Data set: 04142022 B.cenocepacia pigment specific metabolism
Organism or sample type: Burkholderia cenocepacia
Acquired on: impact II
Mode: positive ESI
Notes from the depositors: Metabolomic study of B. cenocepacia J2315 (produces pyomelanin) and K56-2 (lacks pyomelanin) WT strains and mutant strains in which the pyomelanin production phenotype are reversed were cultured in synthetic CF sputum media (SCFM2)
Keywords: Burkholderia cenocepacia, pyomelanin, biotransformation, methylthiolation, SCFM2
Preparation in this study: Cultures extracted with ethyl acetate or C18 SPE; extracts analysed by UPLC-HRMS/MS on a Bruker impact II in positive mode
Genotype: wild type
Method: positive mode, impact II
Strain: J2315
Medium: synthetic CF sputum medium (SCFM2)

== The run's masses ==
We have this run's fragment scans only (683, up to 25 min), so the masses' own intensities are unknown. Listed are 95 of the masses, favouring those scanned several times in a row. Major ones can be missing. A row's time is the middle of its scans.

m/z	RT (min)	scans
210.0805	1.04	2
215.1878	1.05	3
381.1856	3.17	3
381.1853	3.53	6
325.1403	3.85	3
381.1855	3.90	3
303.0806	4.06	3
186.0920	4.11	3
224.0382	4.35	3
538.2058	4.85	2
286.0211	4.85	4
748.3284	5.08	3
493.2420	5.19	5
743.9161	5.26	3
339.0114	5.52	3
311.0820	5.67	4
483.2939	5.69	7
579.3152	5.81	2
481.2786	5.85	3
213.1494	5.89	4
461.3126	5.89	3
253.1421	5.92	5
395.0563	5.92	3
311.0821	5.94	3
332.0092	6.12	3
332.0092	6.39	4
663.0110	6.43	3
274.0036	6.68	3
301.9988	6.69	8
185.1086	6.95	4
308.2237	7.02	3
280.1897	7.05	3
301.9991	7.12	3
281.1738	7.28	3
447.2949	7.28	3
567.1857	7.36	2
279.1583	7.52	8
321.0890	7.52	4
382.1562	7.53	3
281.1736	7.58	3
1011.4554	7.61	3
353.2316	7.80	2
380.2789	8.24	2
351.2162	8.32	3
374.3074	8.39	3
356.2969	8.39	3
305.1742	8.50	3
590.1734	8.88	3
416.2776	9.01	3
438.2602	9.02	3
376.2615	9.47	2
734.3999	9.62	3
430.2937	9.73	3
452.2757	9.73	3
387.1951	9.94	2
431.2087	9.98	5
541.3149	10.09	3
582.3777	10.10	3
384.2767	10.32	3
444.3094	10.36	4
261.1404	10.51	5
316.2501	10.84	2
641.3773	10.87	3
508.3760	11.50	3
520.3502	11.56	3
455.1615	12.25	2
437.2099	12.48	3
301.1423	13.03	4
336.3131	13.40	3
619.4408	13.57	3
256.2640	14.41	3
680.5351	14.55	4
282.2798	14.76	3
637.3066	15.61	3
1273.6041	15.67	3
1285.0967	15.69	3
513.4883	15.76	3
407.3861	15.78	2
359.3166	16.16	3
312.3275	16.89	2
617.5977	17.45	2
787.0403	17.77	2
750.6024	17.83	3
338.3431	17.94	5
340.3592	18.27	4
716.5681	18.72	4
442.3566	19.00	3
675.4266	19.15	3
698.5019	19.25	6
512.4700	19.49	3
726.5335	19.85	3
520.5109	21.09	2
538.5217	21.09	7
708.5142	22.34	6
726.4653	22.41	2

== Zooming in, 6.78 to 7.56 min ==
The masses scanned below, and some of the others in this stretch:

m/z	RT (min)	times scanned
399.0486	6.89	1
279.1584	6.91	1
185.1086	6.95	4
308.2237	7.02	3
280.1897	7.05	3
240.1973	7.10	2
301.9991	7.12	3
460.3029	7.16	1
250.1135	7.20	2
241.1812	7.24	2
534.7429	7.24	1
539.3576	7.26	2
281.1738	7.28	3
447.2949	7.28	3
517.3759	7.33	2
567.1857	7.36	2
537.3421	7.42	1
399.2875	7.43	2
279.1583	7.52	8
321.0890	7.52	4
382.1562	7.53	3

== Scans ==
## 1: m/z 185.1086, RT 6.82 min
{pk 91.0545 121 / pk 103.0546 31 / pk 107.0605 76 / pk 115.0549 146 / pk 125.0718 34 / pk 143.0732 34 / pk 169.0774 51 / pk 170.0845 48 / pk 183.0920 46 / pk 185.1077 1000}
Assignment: C12H13N2+; most likely C12H12N2 as [M+H]+. No structure assigned. Confidence 0.98.
Candidates for C12H12N2 [M+H]+, with the chance of each:
  20% 2-benzyl-5-methylpyrazine, Cc1cnc(Cc2ccccc2)cn1
  16% 2-benzyl-3-methylpyrazine, Cc1nccnc1Cc1ccccc1
  3% 2-benzyl-6-methylpyrazine, Cc1cncc(Cc2ccccc2)n1
  61% other
Peaks:
  91.0545 = C7H7+ (loss of C5H6N2)
  103.0546 = C8H7+ (loss of C4H6N2)
  107.0605 = C6H7N2+ (loss of C6H6)
  115.0549 = C9H7+ (loss of C3H6N2)
  169.0774 = C11H9N2+ (loss of CH4)
  185.1077 = C12H13N2+ precursor

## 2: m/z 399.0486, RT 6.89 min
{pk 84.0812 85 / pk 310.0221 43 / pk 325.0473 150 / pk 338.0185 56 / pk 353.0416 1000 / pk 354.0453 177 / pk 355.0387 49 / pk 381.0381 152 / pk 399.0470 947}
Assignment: Precursor loses H2O to 381.0381, CH2O2 to 353.0416, C2H2O3 to 325.0473. Small ions: 84.0812 C5H10N+.

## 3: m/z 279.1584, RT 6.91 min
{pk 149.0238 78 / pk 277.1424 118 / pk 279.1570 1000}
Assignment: Best ion formula, uncertain: C14H24NaO4+.

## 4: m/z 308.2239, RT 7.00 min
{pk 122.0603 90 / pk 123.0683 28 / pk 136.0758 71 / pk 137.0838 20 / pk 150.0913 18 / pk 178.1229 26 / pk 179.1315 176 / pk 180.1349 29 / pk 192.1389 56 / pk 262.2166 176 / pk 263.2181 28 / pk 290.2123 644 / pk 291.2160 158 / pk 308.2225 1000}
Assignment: C18H30NO3+; most likely C18H29NO3 as [M+H]+. No structure assigned. Confidence 1.00.
Peaks:
  122.0603 = C7H8NO+ (loss of C11H22O2)
  136.0758 = C8H10NO+ (loss of C10H20O2)
  192.1389 = C12H18NO+ (loss of C6H12O2)
  262.2166 = C17H28NO+ (loss of CH2O2)
  290.2123 = C18H28NO2+ (loss of H2O)
  308.2225 = C18H30NO3+ precursor

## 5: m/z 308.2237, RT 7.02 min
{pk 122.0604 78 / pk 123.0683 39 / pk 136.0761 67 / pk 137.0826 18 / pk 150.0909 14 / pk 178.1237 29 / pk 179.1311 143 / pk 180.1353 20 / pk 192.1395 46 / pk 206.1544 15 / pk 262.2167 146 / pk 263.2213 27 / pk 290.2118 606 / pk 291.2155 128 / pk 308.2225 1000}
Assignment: C18H30NO3+; most likely C18H29NO3 as [M+H]+. No structure assigned. Confidence 1.00. Likely class: Pyridines and derivatives.
Peaks:
  122.0604 = C7H8NO+ (loss of C11H22O2)
  136.0761 = C8H10NO+ (loss of C10H20O2)
  178.1237 = C11H16NO+ (loss of C7H14O2)
  192.1395 = C12H18NO+ (loss of C6H12O2)
  262.2167 = C17H28NO+ (loss of CH2O2)
  290.2118 = C18H28NO2+ (loss of H2O)
  308.2225 = C18H30NO3+ precursor

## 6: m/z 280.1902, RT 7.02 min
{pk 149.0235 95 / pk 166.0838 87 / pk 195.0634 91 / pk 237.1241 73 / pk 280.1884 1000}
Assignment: Ion formula C14H27NNaO3+; adduct and structure open. This scan alone may not settle the call.

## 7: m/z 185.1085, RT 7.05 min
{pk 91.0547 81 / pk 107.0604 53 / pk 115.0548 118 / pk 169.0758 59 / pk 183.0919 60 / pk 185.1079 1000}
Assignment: C12H13N2+; most likely C12H12N2 as [M+H]+. No structure assigned. Confidence 0.84.
Peaks:
  91.0547 = C7H7+ (loss of C5H6N2)
  107.0604 = C6H7N2+ (loss of C6H6)
  115.0548 = C9H7+ (loss of C3H6N2)
  169.0758 = C11H9N2+ (loss of CH4)
  185.1079 = C12H13N2+ precursor

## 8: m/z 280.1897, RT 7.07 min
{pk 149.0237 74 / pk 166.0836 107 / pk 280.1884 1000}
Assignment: Ion formula C14H27NNaO3+; adduct and structure open. Confidence 0.99.
Candidates for C14H27NO3 [M+Na]+, with the chance of each:
  16% N-Lauroylglycine, CCCCCCCCCCCC(=O)NCC(=O)O
  84% other
Peaks:
  166.0836 = C7H13NNaO2+ (loss of C7H14O)
  280.1884 = C14H27NNaO3+ precursor

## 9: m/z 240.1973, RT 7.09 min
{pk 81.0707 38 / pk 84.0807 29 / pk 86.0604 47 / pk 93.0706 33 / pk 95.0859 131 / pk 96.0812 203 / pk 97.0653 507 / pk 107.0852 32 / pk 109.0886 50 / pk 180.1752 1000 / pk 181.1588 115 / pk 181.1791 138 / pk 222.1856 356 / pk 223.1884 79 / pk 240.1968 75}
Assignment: C14H26NO2+; most likely C14H25NO2 as [M+H]+. No structure assigned. Confidence 0.86.
Candidates for C14H25NO2 [M+H]+, with the chance of each:
  11% N-[(2R,3S,8Z)-3-hydroxydodeca-8,11-dien-2-yl]acetamide, C=CCC=CCCCCC(O)C(C)NC(C)=O
  89% other
Peaks:
  86.0604 = C4H8NO+ (loss of C10H18O)
  95.0859 = C7H11+ (loss of C7H15NO2)
  96.0812 = C6H10N+ (loss of C8H16O2)
  97.0653 = C6H9O+ (loss of C8H17NO)
  180.1752 = C12H22N+ (loss of C2H4O2)
  181.1588 = C12H21O+ (loss of C2H5NO)
  222.1856 = C14H24NO+ (loss of H2O)
  240.1968 = C14H26NO2+ precursor

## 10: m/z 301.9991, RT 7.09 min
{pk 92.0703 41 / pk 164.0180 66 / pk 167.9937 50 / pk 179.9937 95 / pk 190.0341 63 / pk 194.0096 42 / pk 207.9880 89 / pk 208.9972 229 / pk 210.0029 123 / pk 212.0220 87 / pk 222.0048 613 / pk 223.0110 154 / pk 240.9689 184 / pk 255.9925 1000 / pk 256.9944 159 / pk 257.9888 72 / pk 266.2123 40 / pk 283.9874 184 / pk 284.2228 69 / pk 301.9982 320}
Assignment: C11H12NO3S3+; most likely C11H11NO3S3 as [M+H]+. No structure assigned. Confidence 0.98.
Peaks:
  164.0180 = C8H6NOS+ (loss of C3H6O2S2)
  167.9937 = C7H6NS2+ (loss of C4H6O3S)
  179.9937 = C8H6NS2+ (loss of C3H6O3S)
  190.0341 = C10H8NOS+ (loss of CH4O2S2)
  194.0096 = C9H8NS2+ (loss of C2H4O3S)
  207.9880 = C9H6NOS2+ (loss of C2H6O2S)
  212.0220 = C9H10NOS2+ (loss of C2H2O2S)
  222.0048 = C10H8NOS2+ (loss of CH4O2S)
  255.9925 = C10H10NOS3+ (loss of CH2O2)
  283.9874 = C11H10NO2S3+ (loss of H2O)
  301.9982 = C11H12NO3S3+ precursor

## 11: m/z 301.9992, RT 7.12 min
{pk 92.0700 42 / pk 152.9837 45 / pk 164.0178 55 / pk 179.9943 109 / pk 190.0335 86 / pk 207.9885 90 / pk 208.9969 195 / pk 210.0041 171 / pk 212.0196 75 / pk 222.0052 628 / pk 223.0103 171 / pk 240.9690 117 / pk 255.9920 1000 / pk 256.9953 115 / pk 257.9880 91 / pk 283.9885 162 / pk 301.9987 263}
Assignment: C11H12NO3S3+; most likely C11H11NO3S3 as [M+H]+. No structure assigned. Confidence 0.98.
Peaks:
  152.9837 = C7H5S2+ (loss of C4H7NO3S)
  164.0178 = C8H6NOS+ (loss of C3H6O2S2)
  179.9943 = C8H6NS2+ (loss of C3H6O3S)
  190.0335 = C10H8NOS+ (loss of CH4O2S2)
  207.9885 = C9H6NOS2+ (loss of C2H6O2S)
  210.0041 = C9H8NOS2+ (loss of C2H4O2S)
  212.0196 = C9H10NOS2+ (loss of C2H2O2S)
  222.0052 = C10H8NOS2+ (loss of CH4O2S)
  255.9920 = C10H10NOS3+ (loss of CH2O2)
  283.9885 = C11H10NO2S3+ (loss of H2O)
  301.9987 = C11H12NO3S3+ precursor

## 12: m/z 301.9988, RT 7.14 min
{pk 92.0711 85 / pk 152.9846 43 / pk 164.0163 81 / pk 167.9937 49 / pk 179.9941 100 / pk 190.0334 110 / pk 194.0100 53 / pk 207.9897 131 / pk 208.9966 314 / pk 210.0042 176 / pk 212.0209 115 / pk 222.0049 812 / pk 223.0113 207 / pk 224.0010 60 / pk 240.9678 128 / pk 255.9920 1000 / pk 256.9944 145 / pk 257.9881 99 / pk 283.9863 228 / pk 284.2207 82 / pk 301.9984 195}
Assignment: C11H12NO3S3+; most likely C11H11NO3S3 as [M+H]+. No structure assigned. Confidence 0.98.
Peaks:
  164.0163 = C8H6NOS+ (loss of C3H6O2S2)
  167.9937 = C7H6NS2+ (loss of C4H6O3S)
  179.9941 = C8H6NS2+ (loss of C3H6O3S)
  190.0334 = C10H8NOS+ (loss of CH4O2S2)
  194.0100 = C9H8NS2+ (loss of C2H4O3S)
  207.9897 = C9H6NOS2+ (loss of C2H6O2S)
  210.0042 = C9H8NOS2+ (loss of C2H4O2S)
  212.0209 = C9H10NOS2+ (loss of C2H2O2S)
  222.0049 = C10H8NOS2+ (loss of CH4O2S)
  255.9920 = C10H10NOS3+ (loss of CH2O2)
  283.9863 = C11H10NO2S3+ (loss of H2O)
  301.9984 = C11H12NO3S3+ precursor

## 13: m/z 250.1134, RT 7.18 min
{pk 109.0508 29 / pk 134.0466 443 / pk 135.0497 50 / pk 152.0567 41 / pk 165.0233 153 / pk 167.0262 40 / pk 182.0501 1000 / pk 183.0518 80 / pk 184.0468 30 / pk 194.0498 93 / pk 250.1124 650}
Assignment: C11H16N5S+; most likely C11H15N5S as [M+H]+. No structure assigned. Confidence 0.98.
Candidates for C11H15N5S [M+H]+, with the chance of each:
  34% N-(3-methylbut-2-enyl)-2-methylsulfanyl-7H-purin-6-amine, CSc1nc(NCC=C(C)C)c2[nH]cnc2n1
  66% other
Peaks:
  134.0466 = C5H4N5+ (loss of C6H12S)
  165.0233 = C6H5N4S+ (loss of C5H11N)
  182.0501 = C6H8N5S+ (loss of C5H8)
  194.0498 = C7H8N5S+ (loss of C4H8)
  250.1124 = C11H16N5S+ precursor

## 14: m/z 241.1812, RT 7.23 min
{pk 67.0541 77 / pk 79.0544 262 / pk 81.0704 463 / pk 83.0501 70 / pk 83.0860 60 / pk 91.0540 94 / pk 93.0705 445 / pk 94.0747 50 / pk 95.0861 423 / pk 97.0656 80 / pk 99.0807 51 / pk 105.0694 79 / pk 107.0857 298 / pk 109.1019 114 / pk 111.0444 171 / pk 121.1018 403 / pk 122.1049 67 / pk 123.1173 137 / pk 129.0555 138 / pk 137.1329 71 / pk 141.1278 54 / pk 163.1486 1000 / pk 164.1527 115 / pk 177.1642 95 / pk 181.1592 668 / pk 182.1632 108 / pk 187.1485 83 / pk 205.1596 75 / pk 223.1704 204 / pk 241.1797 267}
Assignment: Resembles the [M+H]+ spectrum of FA 12:1;O (m/z 215.1642); the precursor differs by +C2H2. 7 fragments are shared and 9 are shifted. Likely C14H24O3, observed as [M+H]+. The link is tentative.
Peaks:
  67.0541 = C5H7+ (loss of C9H18O3)
  79.0544 = C6H7+ (loss of C8H18O3)
  81.0704 = C6H9+ (loss of C8H16O3)
  83.0501 = C5H7O+ (loss of C9H18O2)
  83.0860 = C6H11+ (loss of C8H14O3)
  91.0540 = C7H7+
  93.0705 = C7H9+ (loss of C7H16O3)
  95.0861 = C7H11+ (loss of C7H14O3)
  97.0656 = C6H9O+ (loss of C8H16O2)
  99.0807 = C6H11O+ (loss of C8H14O2)
  105.0694 = C8H9+
  107.0857 = C8H11+ (loss of C6H14O3)
  109.1019 = C8H13+ (loss of C6H12O3)
  121.1018 = C9H13+ (loss of C5H12O3)
  123.1173 = C9H15+ (loss of C5H10O3)
  137.1329 = C10H17+ (loss of C4H8O3)
  163.1486 = C12H19+ (loss of C2H6O3)
  181.1592 = C12H21O+ (loss of C2H4O2)
  187.1485 = C14H19+ (loss of 3 H2O)
  205.1596 = C14H21O+ (loss of 2 H2O)
  223.1704 = C14H23O2+ (loss of H2O)
  241.1797 = C14H25O3+ precursor

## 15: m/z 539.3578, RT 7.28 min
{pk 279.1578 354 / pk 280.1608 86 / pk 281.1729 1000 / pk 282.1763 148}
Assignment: Ion formula C28H52NaO8+; adduct and structure open. Confidence 1.00.
Peaks:
  281.1729 = C14H26NaO4+

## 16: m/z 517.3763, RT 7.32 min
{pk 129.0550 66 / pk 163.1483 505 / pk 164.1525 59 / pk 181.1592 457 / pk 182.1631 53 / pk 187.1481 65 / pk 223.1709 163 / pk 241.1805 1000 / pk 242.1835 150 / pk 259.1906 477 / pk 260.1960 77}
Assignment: Ion formula C28H53O8+; adduct and structure open. Confidence 0.97.
Peaks:
  129.0550 = C6H9O3+
  163.1483 = C12H19+
  181.1592 = C12H21O+
  187.1481 = C14H19+
  223.1709 = C14H23O2+
  241.1805 = C14H25O3+
  259.1906 = C14H27O4+

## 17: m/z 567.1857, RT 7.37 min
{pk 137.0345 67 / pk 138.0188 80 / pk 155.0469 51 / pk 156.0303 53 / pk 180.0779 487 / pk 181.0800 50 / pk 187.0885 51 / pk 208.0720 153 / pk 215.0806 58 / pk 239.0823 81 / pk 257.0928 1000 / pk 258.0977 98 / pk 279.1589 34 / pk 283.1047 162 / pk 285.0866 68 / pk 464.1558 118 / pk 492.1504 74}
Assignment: Best ion formula, uncertain: C26H27N6O9+. Confidence 0.59.
Peaks:
  137.0345 = C6H5N2O2+
  138.0188 = C6H4NO3+
  155.0469 = C6H7N2O3+
  180.0779 = C8H10N3O2+
  187.0885 = C11H11N2O+
  208.0720 = C9H10N3O3+
  239.0823 = C14H11N2O2+
  257.0928 = C14H13N2O3+
  464.1558 = C23H22N5O6+ (loss of C3H5NO3)
  492.1504 = C24H22N5O7+ (loss of C2H5NO2)

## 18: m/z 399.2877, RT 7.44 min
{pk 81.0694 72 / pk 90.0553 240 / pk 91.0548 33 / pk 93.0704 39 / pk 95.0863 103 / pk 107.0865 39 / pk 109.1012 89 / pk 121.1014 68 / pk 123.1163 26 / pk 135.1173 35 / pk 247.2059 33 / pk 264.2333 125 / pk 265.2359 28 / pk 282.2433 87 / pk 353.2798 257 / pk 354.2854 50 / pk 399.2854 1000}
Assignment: C21H39N2O5+; most likely C21H38N2O5 as [M+H]+. No structure assigned. Confidence 0.76. Likely class: Carboxylic acids and derivatives.
Peaks:
  81.0694 = C6H9+
  90.0553 = C3H8NO2+
  91.0548 = C7H7+
  93.0704 = C7H9+
  95.0863 = C7H11+
  107.0865 = C8H11+
  109.1012 = C8H13+
  121.1014 = C9H13+
  123.1163 = C9H15+
  135.1173 = C10H15+
  247.2059 = C17H27O+ (loss of C4H12N2O4)
  264.2333 = C17H30NO+ (loss of C4H9NO4)
  282.2433 = C17H32NO2+ (loss of C4H7NO3)
  353.2798 = C20H37N2O3+ (loss of CH2O2)
  399.2854 = C21H39N2O5+ precursor

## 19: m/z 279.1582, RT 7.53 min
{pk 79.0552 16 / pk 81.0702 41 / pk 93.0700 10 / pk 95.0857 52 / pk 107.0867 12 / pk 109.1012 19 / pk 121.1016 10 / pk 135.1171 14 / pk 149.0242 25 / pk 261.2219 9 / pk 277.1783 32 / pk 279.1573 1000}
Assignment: C14H24NaO4+; most likely C14H24O4 as [M+Na]+. No structure assigned. Confidence 0.84.
Peaks:
  79.0552 = C6H7+
  81.0702 = C6H9+ (loss of C8H15NaO4)
  93.0700 = C7H9+ (loss of C7H15NaO4)
  95.0857 = C7H11+ (loss of C7H13NaO4)
  107.0867 = C8H11+ (loss of C6H13NaO4)
  109.1012 = C8H13+ (loss of C6H11NaO4)
  121.1016 = C9H13+ (loss of C5H11NaO4)
  135.1171 = C10H15+ (loss of C4H9NaO4)
  279.1573 = C14H24NaO4+ precursor

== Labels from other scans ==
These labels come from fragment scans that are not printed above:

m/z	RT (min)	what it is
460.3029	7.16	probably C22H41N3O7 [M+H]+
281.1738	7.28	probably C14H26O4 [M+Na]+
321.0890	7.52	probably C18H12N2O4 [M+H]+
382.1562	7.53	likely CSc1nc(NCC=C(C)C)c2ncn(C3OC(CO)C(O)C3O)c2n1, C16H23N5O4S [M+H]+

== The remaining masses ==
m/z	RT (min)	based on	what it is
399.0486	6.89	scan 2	unknown
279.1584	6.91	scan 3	tentatively C14H24NaO4+
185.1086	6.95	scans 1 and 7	probably C12H12N2 [M+H]+
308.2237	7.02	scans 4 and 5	probably C18H29NO3 [M+H]+
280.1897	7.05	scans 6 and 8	probably C14H27NNaO3+
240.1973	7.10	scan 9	probably C14H25NO2 [M+H]+
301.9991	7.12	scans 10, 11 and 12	probably C11H11NO3S3 [M+H]+
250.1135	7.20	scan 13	probably C11H15N5S [M+H]+
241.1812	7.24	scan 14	probably C14H24O3 [M+H]+
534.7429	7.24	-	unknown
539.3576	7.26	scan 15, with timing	probably [2M+Na]+ of the molecule that gives 281.1738 (C14H26O4)
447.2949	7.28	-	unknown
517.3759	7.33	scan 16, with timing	probably [2M+H]+ of the molecule that gives 281.1738 (C14H26O4)
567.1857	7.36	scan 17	tentatively C26H27N6O9+
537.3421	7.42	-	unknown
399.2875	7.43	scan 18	probably C21H38N2O5 [M+H]+
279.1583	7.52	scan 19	probably C14H24O4 [M+Na]+

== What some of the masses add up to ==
- At 7.28 min, 3 masses probably come from one molecule, C14H26O4: 281.1738 [M+Na]+, 517.3759 [2M+H]+ and 539.3576 [2M+Na]+.